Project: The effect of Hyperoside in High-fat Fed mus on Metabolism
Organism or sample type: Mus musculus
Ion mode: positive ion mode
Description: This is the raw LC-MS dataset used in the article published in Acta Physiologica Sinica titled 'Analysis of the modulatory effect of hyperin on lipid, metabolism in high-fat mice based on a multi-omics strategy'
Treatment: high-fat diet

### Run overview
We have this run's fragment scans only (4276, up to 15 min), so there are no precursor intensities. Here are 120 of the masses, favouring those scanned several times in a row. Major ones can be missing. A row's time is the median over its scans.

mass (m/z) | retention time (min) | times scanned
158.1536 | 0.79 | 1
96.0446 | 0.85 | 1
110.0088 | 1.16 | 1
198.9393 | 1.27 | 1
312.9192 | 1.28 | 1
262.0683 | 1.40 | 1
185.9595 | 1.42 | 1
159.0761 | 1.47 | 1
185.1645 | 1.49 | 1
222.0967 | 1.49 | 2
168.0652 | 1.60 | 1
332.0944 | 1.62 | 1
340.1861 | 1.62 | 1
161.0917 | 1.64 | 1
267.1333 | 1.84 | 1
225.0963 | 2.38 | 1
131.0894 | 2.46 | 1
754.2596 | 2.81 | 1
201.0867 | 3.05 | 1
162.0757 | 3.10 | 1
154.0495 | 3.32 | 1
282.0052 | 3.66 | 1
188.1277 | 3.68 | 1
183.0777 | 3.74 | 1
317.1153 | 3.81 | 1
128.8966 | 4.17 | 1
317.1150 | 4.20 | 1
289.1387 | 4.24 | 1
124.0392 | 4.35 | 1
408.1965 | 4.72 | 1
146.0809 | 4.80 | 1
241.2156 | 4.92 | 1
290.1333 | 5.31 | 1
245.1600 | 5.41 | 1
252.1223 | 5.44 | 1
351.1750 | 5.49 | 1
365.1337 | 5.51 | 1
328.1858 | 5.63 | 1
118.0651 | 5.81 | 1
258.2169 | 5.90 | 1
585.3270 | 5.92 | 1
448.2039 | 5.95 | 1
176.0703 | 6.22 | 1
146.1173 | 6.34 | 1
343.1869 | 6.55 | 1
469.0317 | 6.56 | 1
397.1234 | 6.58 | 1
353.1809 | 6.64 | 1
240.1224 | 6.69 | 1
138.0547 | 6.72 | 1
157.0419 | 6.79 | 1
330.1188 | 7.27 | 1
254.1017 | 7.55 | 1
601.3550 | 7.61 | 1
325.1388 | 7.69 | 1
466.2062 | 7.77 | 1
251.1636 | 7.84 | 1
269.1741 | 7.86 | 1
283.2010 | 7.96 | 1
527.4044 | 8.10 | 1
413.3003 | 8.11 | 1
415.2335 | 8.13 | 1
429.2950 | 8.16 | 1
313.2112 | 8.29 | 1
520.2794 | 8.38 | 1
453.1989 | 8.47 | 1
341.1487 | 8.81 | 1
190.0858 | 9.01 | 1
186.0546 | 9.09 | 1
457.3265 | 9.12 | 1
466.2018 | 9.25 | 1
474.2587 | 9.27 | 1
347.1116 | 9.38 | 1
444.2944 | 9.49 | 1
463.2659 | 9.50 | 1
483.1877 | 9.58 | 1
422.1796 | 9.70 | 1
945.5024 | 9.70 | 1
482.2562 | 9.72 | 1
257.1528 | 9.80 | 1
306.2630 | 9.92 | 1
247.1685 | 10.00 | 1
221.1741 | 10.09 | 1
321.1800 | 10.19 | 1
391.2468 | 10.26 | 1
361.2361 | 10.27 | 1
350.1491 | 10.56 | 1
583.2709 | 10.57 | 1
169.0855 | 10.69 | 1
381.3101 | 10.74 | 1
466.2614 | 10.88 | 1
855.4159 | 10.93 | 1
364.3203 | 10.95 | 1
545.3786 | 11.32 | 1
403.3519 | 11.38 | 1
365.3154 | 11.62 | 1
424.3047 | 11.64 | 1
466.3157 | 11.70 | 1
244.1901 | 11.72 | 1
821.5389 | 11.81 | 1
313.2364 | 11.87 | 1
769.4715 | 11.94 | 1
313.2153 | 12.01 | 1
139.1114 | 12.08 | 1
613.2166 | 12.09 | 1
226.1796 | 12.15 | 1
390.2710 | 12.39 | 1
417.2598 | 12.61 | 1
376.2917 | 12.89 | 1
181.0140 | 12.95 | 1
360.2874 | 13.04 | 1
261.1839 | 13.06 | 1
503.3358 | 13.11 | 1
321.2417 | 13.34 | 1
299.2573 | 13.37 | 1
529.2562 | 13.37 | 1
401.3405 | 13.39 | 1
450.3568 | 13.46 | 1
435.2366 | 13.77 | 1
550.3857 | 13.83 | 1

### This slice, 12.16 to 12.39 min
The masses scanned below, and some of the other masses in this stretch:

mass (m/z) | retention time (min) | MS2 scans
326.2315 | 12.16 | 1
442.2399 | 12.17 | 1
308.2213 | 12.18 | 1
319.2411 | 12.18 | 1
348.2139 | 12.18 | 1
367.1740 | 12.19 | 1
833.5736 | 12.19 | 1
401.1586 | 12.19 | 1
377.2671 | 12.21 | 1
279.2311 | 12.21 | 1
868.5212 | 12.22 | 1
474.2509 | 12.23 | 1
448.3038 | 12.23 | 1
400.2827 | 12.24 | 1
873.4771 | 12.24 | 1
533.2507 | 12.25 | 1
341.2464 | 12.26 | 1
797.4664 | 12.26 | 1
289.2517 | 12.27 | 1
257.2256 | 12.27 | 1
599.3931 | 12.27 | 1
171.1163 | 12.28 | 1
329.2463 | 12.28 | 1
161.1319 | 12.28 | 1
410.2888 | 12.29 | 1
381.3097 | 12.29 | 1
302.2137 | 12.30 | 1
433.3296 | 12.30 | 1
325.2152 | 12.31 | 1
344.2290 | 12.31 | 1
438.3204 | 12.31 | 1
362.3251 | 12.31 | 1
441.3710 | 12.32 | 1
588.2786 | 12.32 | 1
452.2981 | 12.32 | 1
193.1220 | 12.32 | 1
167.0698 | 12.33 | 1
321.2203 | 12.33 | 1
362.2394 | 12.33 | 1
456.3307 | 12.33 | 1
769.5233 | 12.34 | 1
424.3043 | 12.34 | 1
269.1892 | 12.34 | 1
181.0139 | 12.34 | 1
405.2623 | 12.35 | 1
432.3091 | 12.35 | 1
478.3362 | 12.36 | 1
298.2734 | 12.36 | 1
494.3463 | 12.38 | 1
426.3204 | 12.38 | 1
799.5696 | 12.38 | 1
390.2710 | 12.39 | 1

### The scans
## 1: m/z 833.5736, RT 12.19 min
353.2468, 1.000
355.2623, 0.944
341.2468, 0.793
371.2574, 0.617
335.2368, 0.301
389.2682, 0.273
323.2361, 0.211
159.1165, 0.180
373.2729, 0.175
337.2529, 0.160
Fragments with one fitting formula: 159.1165 C12H15+.

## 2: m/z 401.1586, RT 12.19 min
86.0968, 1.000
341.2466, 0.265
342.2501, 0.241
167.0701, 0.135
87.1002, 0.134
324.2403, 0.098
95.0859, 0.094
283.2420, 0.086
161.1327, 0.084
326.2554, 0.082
Fragments with one fitting formula: 161.1327 C12H17+, 95.0859 C7H11+, 86.0968 C5H12N+. Possible markers: 86.0968 (leucine or isoleucine immonium).

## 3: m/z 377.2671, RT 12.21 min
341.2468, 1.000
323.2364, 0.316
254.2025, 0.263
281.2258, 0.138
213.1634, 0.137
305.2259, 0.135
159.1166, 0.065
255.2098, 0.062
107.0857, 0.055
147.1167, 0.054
Ion formula C23H37O4+; adduct and structure open. Class: Steroids and steroid derivatives.
Peaks:
m/z 107.0857 C8H11+
m/z 147.1167 C11H15+
m/z 159.1166 C12H15+
m/z 213.1634 C16H21+
m/z 254.2025 C19H26+•
m/z 255.2098 C19H27+
m/z 281.2258 C21H29+
m/z 305.2259 C23H29+
m/z 323.2364 C23H31O+ (3 H2O lost)
m/z 341.2468 C23H33O2+ (2 H2O lost)

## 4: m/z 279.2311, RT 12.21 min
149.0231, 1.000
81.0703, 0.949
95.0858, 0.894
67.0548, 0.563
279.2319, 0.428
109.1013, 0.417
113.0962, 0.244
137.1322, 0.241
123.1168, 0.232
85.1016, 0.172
Ion formula C18H31O2+; adduct and structure open. Class: Fatty Acyls.
Peaks:
m/z 67.0548 C5H7+
m/z 81.0703 C6H9+
m/z 85.1016 C6H13+
m/z 95.0858 C7H11+
m/z 109.1013 C8H13+
m/z 113.0962 C7H13O+
m/z 123.1168 C9H15+
m/z 137.1322 C10H17+
m/z 279.2319 C18H31O2+ precursor

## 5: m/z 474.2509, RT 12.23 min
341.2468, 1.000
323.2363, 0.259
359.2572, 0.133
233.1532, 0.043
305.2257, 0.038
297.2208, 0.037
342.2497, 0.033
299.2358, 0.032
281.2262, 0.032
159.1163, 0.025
Ion C23H40NO7S+, likely [M+NH4]+ of C23H36O7S; structure open. Much of the strong signal is not assigned to this ion.

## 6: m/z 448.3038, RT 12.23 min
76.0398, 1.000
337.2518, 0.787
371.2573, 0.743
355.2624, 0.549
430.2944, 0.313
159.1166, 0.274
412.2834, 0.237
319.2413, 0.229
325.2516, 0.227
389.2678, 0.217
Ion C26H42NO5+, likely [M+H]+ of C26H41NO5; structure open. Class: Steroids and steroid derivatives.
Candidates for C26H41NO5 [M+H]+, with the chance of each:
7-oxo-glycolithocholate, CC(CCC(=O)NCC(=O)O)C1CCC2C3C(=O)CC4CC(O)CCC4(C)C3CCC12C, p=0.18
CC(CCC(=O)NCC(=O)O)C1CCC2C3CC(=O)C4CC(O)CCC4(C)C3CCC12C (in silico), p=0.03
other, p=0.79
Peaks:
m/z 76.0398 C2H6NO2+
m/z 159.1166 C12H15+
m/z 319.2413 C24H31+
m/z 325.2516 C23H33O+
m/z 337.2518 C24H33O+
m/z 355.2624 C24H35O2+ (C2H7NO3 lost)
m/z 371.2573 C24H35O3+ (C2H7NO2 lost)
m/z 389.2678 C24H37O4+ (C2H5NO lost)
m/z 412.2834 C26H38NO3+ (2 H2O lost)
m/z 430.2944 C26H40NO4+ (H2O lost)

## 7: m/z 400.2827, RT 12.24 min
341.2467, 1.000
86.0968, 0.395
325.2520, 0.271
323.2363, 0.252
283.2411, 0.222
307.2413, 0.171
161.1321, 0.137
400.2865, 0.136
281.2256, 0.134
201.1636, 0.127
Ion formula probably C25H38NO3+.
Peaks:
m/z 86.0968 C5H12N+
m/z 161.1321 C12H17+
m/z 201.1636 C15H21+
m/z 281.2256 C21H29+
m/z 283.2411 C21H31+
m/z 307.2413 C23H31+ (C2H7NO3 lost)
m/z 323.2363 C23H31O+ (C2H7NO2 lost)
m/z 325.2520 C23H33O+ (C2H5NO2 lost)
m/z 341.2467 C23H33O2+ (C2H5NO lost)
m/z 400.2865 C25H38NO3+ precursor

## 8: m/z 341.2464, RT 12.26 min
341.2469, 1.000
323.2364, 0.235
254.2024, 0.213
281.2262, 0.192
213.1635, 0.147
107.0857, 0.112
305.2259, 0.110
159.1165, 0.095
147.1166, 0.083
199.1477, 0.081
Ion formula C23H33O2+; adduct and structure open. Class: Steroids and steroid derivatives.
Peaks:
m/z 107.0857 C8H11+
m/z 147.1166 C11H15+
m/z 159.1165 C12H15+
m/z 199.1477 C15H19+
m/z 213.1635 C16H21+
m/z 254.2024 C19H26+•
m/z 281.2262 C21H29+ (C2H4O2 lost)
m/z 305.2259 C23H29+ (2 H2O lost)
m/z 323.2364 C23H31O+ (H2O lost)
m/z 341.2469 C23H33O2+ precursor

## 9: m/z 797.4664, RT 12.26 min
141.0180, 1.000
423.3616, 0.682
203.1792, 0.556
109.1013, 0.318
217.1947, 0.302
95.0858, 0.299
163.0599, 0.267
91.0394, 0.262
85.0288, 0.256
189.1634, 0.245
Tentatively Soyasaponin III, CC1(C)CC(O)C2(C)CCC3(C)C(=CCC4C5(C)CCC(OC6OC(C(=O)O)C(O)C(O)C6OC6OC(CO)C(O)C(O)C6O)C(C)(CO)C5CCC43C)C2C1 or a related isomer (C42H68O14, [M+H]+).
Candidates for C42H68O14 [M+H]+, with the chance of each:
Soyasaponin III, CC1(C)CC(O)C2(C)CCC3(C)C(=CCC4C5(C)CCC(OC6OC(C(=O)O)C(O)C(O)C6OC6OC(CO)C(O)C(O)C6O)C(C)(CO)C5CCC43C)C2C1, p=0.29
other, p=0.71
Peaks:
m/z 85.0288 C4H5O2+
m/z 91.0394 C3H7O3+
m/z 95.0858 C7H11+
m/z 109.1013 C8H13+
m/z 141.0180 C6H5O4+
m/z 163.0599 C6H11O5+
m/z 189.1634 C14H21+
m/z 203.1792 C15H23+
m/z 217.1947 C16H25+
m/z 423.3616 C30H47O+

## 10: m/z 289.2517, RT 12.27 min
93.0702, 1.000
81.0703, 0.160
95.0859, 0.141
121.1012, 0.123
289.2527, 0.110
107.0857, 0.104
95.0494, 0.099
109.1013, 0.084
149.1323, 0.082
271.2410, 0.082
Ion formula C20H33O+; adduct and structure open. Class: Prenol lipids.
Peaks:
m/z 81.0703 C6H9+
m/z 93.0702 C7H9+
m/z 95.0494 C6H7O+
m/z 95.0859 C7H11+
m/z 107.0857 C8H11+
m/z 109.1013 C8H13+
m/z 121.1012 C9H13+
m/z 149.1323 C11H17+
m/z 271.2410 C20H31+ (H2O lost)
m/z 289.2527 C20H33O+ precursor

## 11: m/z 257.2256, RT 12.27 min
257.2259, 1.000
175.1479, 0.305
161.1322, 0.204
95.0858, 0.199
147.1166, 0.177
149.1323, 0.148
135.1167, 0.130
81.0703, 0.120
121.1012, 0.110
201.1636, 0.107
Ion formula C19H29+; adduct and structure open. Class: Steroids and steroid derivatives.
Peaks:
m/z 81.0703 C6H9+
m/z 95.0858 C7H11+
m/z 121.1012 C9H13+
m/z 135.1167 C10H15+
m/z 147.1166 C11H15+
m/z 149.1323 C11H17+
m/z 161.1322 C12H17+ (C7H12 lost)
m/z 175.1479 C13H19+ (C6H10 lost)
m/z 201.1636 C15H21+ (C4H8 lost)
m/z 257.2259 C19H29+ precursor

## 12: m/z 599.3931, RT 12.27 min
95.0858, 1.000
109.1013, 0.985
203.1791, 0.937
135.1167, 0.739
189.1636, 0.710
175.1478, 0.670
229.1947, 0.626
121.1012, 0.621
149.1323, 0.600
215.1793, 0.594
Tentatively soyasapogenol B 3-O-beta-glucuronide, CC1(C)CC(O)C2(C)CCC3(C)C(=CCC4C5(C)CCC(OC6OC(C(=O)O)C(O)C(O)C6O)C(C)(CO)C5CCC43C)C2C1 or a related isomer (C36H58O9, [M+H-2H2O]+).
Candidates for C36H58O9 [M+H-2H2O]+, with the chance of each:
soyasapogenol B 3-O-beta-glucuronide, CC1(C)CC(O)C2(C)CCC3(C)C(=CCC4C5(C)CCC(OC6OC(C(=O)O)C(O)C(O)C6O)C(C)(CO)C5CCC43C)C2C1, p=0.24
other, p=0.76
Peaks:
m/z 95.0858 C7H11+
m/z 109.1013 C8H13+
m/z 121.1012 C9H13+
m/z 135.1167 C10H15+
m/z 149.1323 C11H17+
m/z 175.1478 C13H19+
m/z 189.1636 C14H21+
m/z 203.1791 C15H23+
m/z 215.1793 C16H23+
m/z 229.1947 C17H25+

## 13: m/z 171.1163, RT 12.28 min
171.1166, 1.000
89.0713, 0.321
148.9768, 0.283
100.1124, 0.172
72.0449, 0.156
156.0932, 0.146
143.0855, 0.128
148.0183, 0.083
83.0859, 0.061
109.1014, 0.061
Ion formula C13H15+; adduct and structure open. May be an in-source fragment.

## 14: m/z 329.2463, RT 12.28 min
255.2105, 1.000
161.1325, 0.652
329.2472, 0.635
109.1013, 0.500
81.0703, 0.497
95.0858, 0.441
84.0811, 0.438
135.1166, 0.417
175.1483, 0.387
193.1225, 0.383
Fragments with one fitting formula: 161.1325 C12H17+, 135.1166 C10H15+, 109.1013 C8H13+, 95.0858 C7H11+, 84.0811 C5H10N+, 81.0703 C6H9+. Possible markers: 84.0811 (lysine or pipecolate immonium).

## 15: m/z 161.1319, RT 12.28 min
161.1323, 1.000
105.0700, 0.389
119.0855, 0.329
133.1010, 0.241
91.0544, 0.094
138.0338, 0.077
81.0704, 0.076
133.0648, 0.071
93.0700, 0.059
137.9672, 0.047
Ion formula C12H17+; adduct and structure open.
Candidates for C12H18O [M+H-H2O]+, with the chance of each:
CC1(C)C2CC=C(C3(O)CC3)C1C2, p=0.06
2-ethenyl-6-ethylidenebicyclo[2.2.2]octan-2-ol, C=CC1(O)CC2CCC1C(=CC)C2, p=0.06
other, p=0.88
Peaks:
m/z 81.0704 C6H9+ (C6H8 lost)
m/z 91.0544 C7H7+ (C5H10 lost)
m/z 93.0700 C7H9+ (C5H8 lost)
m/z 105.0700 C8H9+ (C4H8 lost)
m/z 119.0855 C9H11+ (C3H6 lost)
m/z 133.1010 C10H13+ (C2H4 lost)
m/z 161.1323 C12H17+ precursor

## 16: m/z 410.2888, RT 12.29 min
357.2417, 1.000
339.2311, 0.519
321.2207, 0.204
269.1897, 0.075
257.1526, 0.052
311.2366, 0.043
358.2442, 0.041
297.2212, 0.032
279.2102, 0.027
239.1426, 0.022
Ion C23H40NO5+, likely [M+NH4]+ of C23H36O5; structure open. Class: Steroids and steroid derivatives.
Candidates for C23H36O5 [M+NH4]+, with the chance of each:
CC(CC(=O)O)C1CCC2C3C(O)CC4CC(=O)CCC4(C)C3CC(O)C12C, p=0.20
CC12CCC(=O)CC1CC(O)C1C2CC(O)C2(C)C(CCCC(=O)O)CCC12, p=0.07
CC(CCC(=O)O)C1CCC2C3C(O)CC4CC(O)CCC4(C)C3CC3OC312, p=0.06
20,22-dihydrodigoxigenin, CC12CCC(O)CC1CCC1C2CC(O)C2(C)C(C3COC(=O)C3)CCC12O, p=0.04
other, p=0.63
Peaks:
m/z 311.2366 C22H31O+
m/z 321.2207 C23H29O+
m/z 339.2311 C23H31O2+
m/z 357.2417 C23H33O3+ (2 H2O + NH3 lost)

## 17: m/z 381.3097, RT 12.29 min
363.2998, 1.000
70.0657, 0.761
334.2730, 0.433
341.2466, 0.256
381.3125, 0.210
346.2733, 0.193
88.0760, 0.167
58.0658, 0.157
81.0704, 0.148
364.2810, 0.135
Ion C22H41N2O3+, likely [M+H]+ of C22H40N2O3; structure open.
Peaks:
m/z 58.0658 C3H8N+
m/z 70.0657 C4H8N+
m/z 81.0704 C6H9+
m/z 88.0760 C4H10NO+
m/z 334.2730 C21H36NO2+ (CH5NO lost)
m/z 346.2733 C22H36NO2+ (H2O + NH3 lost)
m/z 363.2998 C22H39N2O2+ (H2O lost)
m/z 381.3125 C22H41N2O3+ precursor

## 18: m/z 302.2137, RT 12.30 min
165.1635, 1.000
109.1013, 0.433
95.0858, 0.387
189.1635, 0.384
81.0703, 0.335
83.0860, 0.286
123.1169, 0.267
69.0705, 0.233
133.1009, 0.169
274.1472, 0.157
Ion formula probably C16H32NO2S+.
Peaks:
m/z 69.0705 C5H9+
m/z 81.0703 C6H9+
m/z 83.0860 C6H11+
m/z 95.0858 C7H11+
m/z 109.1013 C8H13+
m/z 123.1169 C9H15+
m/z 133.1009 C10H13+
m/z 165.1635 C12H21+
m/z 189.1635 C14H21+

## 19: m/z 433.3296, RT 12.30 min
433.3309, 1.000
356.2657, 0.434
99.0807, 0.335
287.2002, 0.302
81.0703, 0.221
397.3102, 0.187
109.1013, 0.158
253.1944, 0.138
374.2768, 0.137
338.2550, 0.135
Mass differences fit 2 H2O to 397.3102. Fragments with one fitting formula: 109.1013 C8H13+, 99.0807 C6H11O+, 81.0703 C6H9+.

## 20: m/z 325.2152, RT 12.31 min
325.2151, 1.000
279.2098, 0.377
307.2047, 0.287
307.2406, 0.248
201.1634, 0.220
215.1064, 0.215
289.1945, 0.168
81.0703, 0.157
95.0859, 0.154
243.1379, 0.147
Ion formula C22H29O2+; adduct and structure open.
Peaks:
m/z 81.0703 C6H9+
m/z 95.0859 C7H11+
m/z 201.1634 C15H21+
m/z 215.1064 C14H15O2+
m/z 243.1379 C16H19O2+ (C6H10 lost)
m/z 279.2098 C21H27+ (CH2O2 lost)
m/z 289.1945 C22H25+ (2 H2O lost)
m/z 307.2047 C22H27O+ (H2O lost)
m/z 325.2151 C22H29O2+ precursor

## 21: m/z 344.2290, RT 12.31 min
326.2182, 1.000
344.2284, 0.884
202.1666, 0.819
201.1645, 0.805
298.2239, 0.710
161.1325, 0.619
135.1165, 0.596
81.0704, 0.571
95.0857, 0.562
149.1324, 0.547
Mass differences fit H2O to 326.2182, CH2O2 to 298.2239. Fragments with one fitting formula: 161.1325 C12H17+, 149.1324 C11H17+, 135.1165 C10H15+, 95.0857 C7H11+.

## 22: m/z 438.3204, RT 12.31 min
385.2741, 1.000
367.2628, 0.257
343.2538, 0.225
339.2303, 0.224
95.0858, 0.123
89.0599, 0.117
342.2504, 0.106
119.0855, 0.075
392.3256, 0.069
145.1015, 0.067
Ion formula probably C25H44NO5+.
Peaks:
m/z 95.0858 C7H11+
m/z 119.0855 C9H11+
m/z 145.1015 C11H13+
m/z 367.2628 C25H35O2+
m/z 385.2741 C25H37O3+ (2 H2O + NH3 lost)

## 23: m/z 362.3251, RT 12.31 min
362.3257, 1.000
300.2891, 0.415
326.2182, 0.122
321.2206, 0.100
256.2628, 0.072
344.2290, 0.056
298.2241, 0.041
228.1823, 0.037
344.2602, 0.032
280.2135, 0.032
Candidate ion formulas, none certain: C20H44NO4+ 0.36.

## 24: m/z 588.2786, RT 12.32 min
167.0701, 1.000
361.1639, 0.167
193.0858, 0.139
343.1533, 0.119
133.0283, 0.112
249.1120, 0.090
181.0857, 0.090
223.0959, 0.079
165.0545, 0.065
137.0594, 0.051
Ion C31H42NO10+, likely [M+NH4]+ of C31H38O10; structure open.
Peaks:
m/z 133.0283 C8H5O2+
m/z 137.0594 C8H9O2+
m/z 165.0545 C9H9O3+
m/z 167.0701 C9H11O3+
m/z 181.0857 C10H13O3+
m/z 193.0858 C11H13O3+
m/z 223.0959 C12H15O4+
m/z 249.1120 C14H17O4+
m/z 343.1533 C20H23O5+
m/z 361.1639 C20H25O6+

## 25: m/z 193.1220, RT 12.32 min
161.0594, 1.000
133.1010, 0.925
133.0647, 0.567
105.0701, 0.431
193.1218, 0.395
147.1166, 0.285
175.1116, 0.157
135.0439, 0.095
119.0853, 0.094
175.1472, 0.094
Ion formula C12H17O2+; adduct and structure open.
Peaks:
m/z 105.0701 C8H9+ (C4H8O2 lost)
m/z 119.0853 C9H11+ (C3H6O2 lost)
m/z 133.0647 C9H9O+ (C3H8O lost)
m/z 133.1010 C10H13+ (C2H4O2 lost)
m/z 135.0439 C8H7O2+ (C4H10 lost)
m/z 147.1166 C11H15+ (CH2O2 lost)
m/z 175.1116 C12H15O+ (H2O lost)
m/z 193.1218 C12H17O2+ precursor

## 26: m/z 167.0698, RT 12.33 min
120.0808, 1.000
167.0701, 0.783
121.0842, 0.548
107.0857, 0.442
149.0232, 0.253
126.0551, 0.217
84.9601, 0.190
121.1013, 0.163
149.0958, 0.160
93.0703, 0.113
Mass differences fit C2H2O3 to 93.0703. Fragments with one fitting formula: 126.0551 C6H8NO2+, 107.0857 C8H11+, 93.0703 C7H9+.

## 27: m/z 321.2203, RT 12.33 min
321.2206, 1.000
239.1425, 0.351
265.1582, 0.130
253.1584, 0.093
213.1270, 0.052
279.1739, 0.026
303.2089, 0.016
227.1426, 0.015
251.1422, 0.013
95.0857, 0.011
Ion formula probably C23H29O+.
Peaks:
m/z 213.1270 C15H17O+
m/z 227.1426 C16H19O+ (C7H10 lost)
m/z 239.1425 C17H19O+ (C6H10 lost)
m/z 253.1584 C18H21O+ (C5H8 lost)
m/z 265.1582 C19H21O+ (C4H8 lost)
m/z 279.1739 C20H23O+ (C3H6 lost)
m/z 321.2206 C23H29O+ precursor

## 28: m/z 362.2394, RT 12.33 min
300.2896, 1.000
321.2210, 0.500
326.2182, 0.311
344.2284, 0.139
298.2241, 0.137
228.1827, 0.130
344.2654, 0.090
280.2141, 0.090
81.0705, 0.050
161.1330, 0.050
Mass differences fit 2 H2O to 326.2182, CH2O2 + H2O to 298.2241.

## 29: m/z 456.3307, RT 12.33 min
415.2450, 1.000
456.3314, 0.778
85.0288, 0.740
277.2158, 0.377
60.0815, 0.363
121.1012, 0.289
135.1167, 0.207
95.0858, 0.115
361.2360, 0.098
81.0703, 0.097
Level 3: CAR 18:2;O2 | C25H45NO6 | [M+H]+. The places of the oxygens and of any double bond are not determined.
Peaks:
m/z 60.0815 C3H10N+
m/z 81.0703 C6H9+
m/z 85.0288 C4H5O2+
m/z 95.0858 C7H11+
m/z 121.1012 C9H13+
m/z 135.1167 C10H15+
m/z 277.2158 C18H29O2+
m/z 456.3314 C25H46NO6+ precursor

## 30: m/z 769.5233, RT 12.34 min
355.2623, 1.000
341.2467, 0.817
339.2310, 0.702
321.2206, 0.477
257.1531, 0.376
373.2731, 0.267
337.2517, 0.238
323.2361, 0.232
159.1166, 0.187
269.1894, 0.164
Fragments with one fitting formula: 159.1166 C12H15+.

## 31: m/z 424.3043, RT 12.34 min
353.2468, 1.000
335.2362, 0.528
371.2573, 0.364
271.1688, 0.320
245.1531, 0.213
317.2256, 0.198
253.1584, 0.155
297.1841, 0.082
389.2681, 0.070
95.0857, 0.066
[M+NH4]+ of C24H38O5; best candidate, uncertain: 7-Ketodeoxycholic acid, CC(CCC(=O)O)C1CCC2C3C(=O)CC4CC(O)CCC4(C)C3CC(O)C12C. Class: Steroids and steroid derivatives.
Candidates for C24H38O5 [M+NH4]+, with the chance of each:
7-Ketodeoxycholic acid, CC(CCC(=O)O)C1CCC2C3C(=O)CC4CC(O)CCC4(C)C3CC(O)C12C, p=0.66
other, p=0.34
Peaks:
m/z 95.0857 C7H11+
m/z 335.2362 C24H31O+
m/z 353.2468 C24H33O2+
m/z 371.2573 C24H35O3+ (2 H2O + NH3 lost)
m/z 389.2681 C24H37O4+ (H2O + NH3 lost)

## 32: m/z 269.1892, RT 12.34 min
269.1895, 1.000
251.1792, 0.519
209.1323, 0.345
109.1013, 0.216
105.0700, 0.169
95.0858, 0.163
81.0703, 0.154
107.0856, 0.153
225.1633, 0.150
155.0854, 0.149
Ion formula C19H25O+; adduct and structure open.
Peaks:
m/z 81.0703 C6H9+
m/z 95.0858 C7H11+
m/z 105.0700 C8H9+
m/z 107.0856 C8H11+
m/z 109.1013 C8H13+
m/z 155.0854 C12H11+
m/z 209.1323 C16H17+ (C3H8O lost)
m/z 225.1633 C17H21+ (C2H4O lost)
m/z 251.1792 C19H23+ (H2O lost)
m/z 269.1895 C19H25O+ precursor

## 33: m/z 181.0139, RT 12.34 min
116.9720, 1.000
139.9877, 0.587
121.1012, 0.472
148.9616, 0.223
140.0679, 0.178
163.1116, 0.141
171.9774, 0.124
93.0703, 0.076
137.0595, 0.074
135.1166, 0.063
Unassigned.

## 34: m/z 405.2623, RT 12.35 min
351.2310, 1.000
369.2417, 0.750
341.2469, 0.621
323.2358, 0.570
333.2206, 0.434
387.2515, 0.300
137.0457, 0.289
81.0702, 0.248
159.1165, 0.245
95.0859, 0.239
Ion C24H37O5+, likely [M+H]+ of C24H36O5; structure open.
Peaks:
m/z 81.0702 C6H9+
m/z 95.0859 C7H11+
m/z 159.1165 C12H15+
m/z 333.2206 C24H29O+
m/z 341.2469 C23H33O2+ (CH2O2 + H2O lost)
m/z 351.2310 C24H31O2+ (3 H2O lost)
m/z 369.2417 C24H33O3+ (2 H2O lost)

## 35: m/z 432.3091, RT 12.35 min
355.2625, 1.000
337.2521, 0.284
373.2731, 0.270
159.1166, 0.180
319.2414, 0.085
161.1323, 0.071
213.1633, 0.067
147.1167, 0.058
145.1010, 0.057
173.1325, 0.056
Ion formula probably C26H42NO4+. Another ion of the same compound would help confirm this.
Peaks:
m/z 145.1010 C11H13+
m/z 147.1167 C11H15+
m/z 159.1166 C12H15+
m/z 161.1323 C12H17+
m/z 173.1325 C13H17+
m/z 213.1633 C16H21+
m/z 319.2414 C24H31+
m/z 337.2521 C24H33O+
m/z 355.2625 C24H35O2+ (C2H7NO2 lost)
m/z 373.2731 C24H37O3+ (C2H5NO lost)

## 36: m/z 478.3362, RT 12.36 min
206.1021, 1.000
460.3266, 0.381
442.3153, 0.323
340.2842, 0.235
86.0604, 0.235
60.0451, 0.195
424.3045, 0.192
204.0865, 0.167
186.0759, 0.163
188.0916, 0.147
Ion C24H48NO8+, likely [M+H]+ of C24H47NO8; structure open.
Peaks:
m/z 60.0451 C2H6NO+
m/z 86.0604 C4H8NO+
m/z 186.0759 C8H12NO4+
m/z 188.0916 C8H14NO4+
m/z 204.0865 C8H14NO5+
m/z 206.1021 C8H16NO5+
m/z 340.2842 C20H38NO3+
m/z 424.3045 C24H42NO5+ (3 H2O lost)
m/z 442.3153 C24H44NO6+ (2 H2O lost)
m/z 460.3266 C24H46NO7+ (H2O lost)

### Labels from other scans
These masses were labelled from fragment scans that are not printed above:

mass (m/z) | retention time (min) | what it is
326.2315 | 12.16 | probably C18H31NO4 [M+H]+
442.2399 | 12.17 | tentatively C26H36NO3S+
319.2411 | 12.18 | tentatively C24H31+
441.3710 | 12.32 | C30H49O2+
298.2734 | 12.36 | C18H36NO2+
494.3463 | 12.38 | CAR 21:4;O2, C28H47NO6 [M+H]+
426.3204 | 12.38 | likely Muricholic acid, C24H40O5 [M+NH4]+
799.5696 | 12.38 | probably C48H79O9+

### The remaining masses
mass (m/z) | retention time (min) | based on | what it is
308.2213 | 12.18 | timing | probably [M+H-H2O]+ of the molecule that gives 326.2315 (C18H31NO4)
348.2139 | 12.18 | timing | probably [M+Na]+ of the molecule that gives 326.2315 (C18H31NO4)
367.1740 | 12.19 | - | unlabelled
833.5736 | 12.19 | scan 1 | unlabelled
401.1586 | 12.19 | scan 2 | unlabelled
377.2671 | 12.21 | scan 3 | C23H37O4+
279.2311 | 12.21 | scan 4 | C18H31O2+
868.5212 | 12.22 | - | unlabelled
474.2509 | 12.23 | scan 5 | probably C23H36O7S [M+NH4]+ (the spectrum may be mixed)
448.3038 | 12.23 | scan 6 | probably C26H41NO5 [M+H]+
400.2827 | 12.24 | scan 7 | tentatively C25H38NO3+
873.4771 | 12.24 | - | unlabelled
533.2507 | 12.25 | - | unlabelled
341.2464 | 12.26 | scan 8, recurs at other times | C23H33O2+ (perhaps background, or a peak's tail)
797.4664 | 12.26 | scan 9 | tentatively Soyasaponin III or an isomer, C42H68O14 [M+H]+
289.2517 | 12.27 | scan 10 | C20H33O+
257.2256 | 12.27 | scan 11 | C19H29+
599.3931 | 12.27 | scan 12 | tentatively soyasapogenol B 3-O-beta-glucuronide or an isomer, C36H58O9 [M+H-2H2O]+
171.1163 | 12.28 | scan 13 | probably C13H15+
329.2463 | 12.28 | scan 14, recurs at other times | unlabelled (perhaps background, or a peak's tail)
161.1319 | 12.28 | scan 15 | C12H17+
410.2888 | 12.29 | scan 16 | probably C23H36O5 [M+NH4]+
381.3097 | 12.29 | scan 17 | probably C22H40N2O3 [M+H]+
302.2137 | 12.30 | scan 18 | tentatively C16H32NO2S+
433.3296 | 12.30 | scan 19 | unlabelled
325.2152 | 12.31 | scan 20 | C22H29O2+
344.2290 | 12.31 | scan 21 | unlabelled
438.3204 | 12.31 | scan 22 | tentatively C25H44NO5+
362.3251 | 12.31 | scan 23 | unlabelled
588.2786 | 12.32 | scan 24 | probably C31H38O10 [M+NH4]+
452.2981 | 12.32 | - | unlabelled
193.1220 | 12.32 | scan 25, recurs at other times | C12H17O2+ (perhaps background, or a peak's tail)
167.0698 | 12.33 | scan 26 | unlabelled
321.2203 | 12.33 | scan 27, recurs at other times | tentatively C23H29O+ (perhaps background, or a peak's tail)
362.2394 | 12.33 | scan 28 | unlabelled
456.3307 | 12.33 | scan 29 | CAR 18:2;O2, C25H45NO6 [M+H]+
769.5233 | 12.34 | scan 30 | unlabelled
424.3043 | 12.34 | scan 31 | tentatively 7-Ketodeoxycholic acid, C24H38O5 [M+NH4]+
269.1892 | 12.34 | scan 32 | C19H25O+
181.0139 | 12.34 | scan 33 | unlabelled
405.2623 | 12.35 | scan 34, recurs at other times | probably C24H36O5 [M+H]+ (perhaps background, or a peak's tail)
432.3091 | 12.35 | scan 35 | tentatively C26H42NO4+
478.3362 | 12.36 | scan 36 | probably C24H47NO8 [M+H]+
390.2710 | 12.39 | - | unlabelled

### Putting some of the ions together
- At 12.16 min, 3 masses probably come from one molecule, C18H31NO4: 326.2315 [M+H]+, 348.2139 [M+Na]+ and 308.2213 [M+H-H2O]+.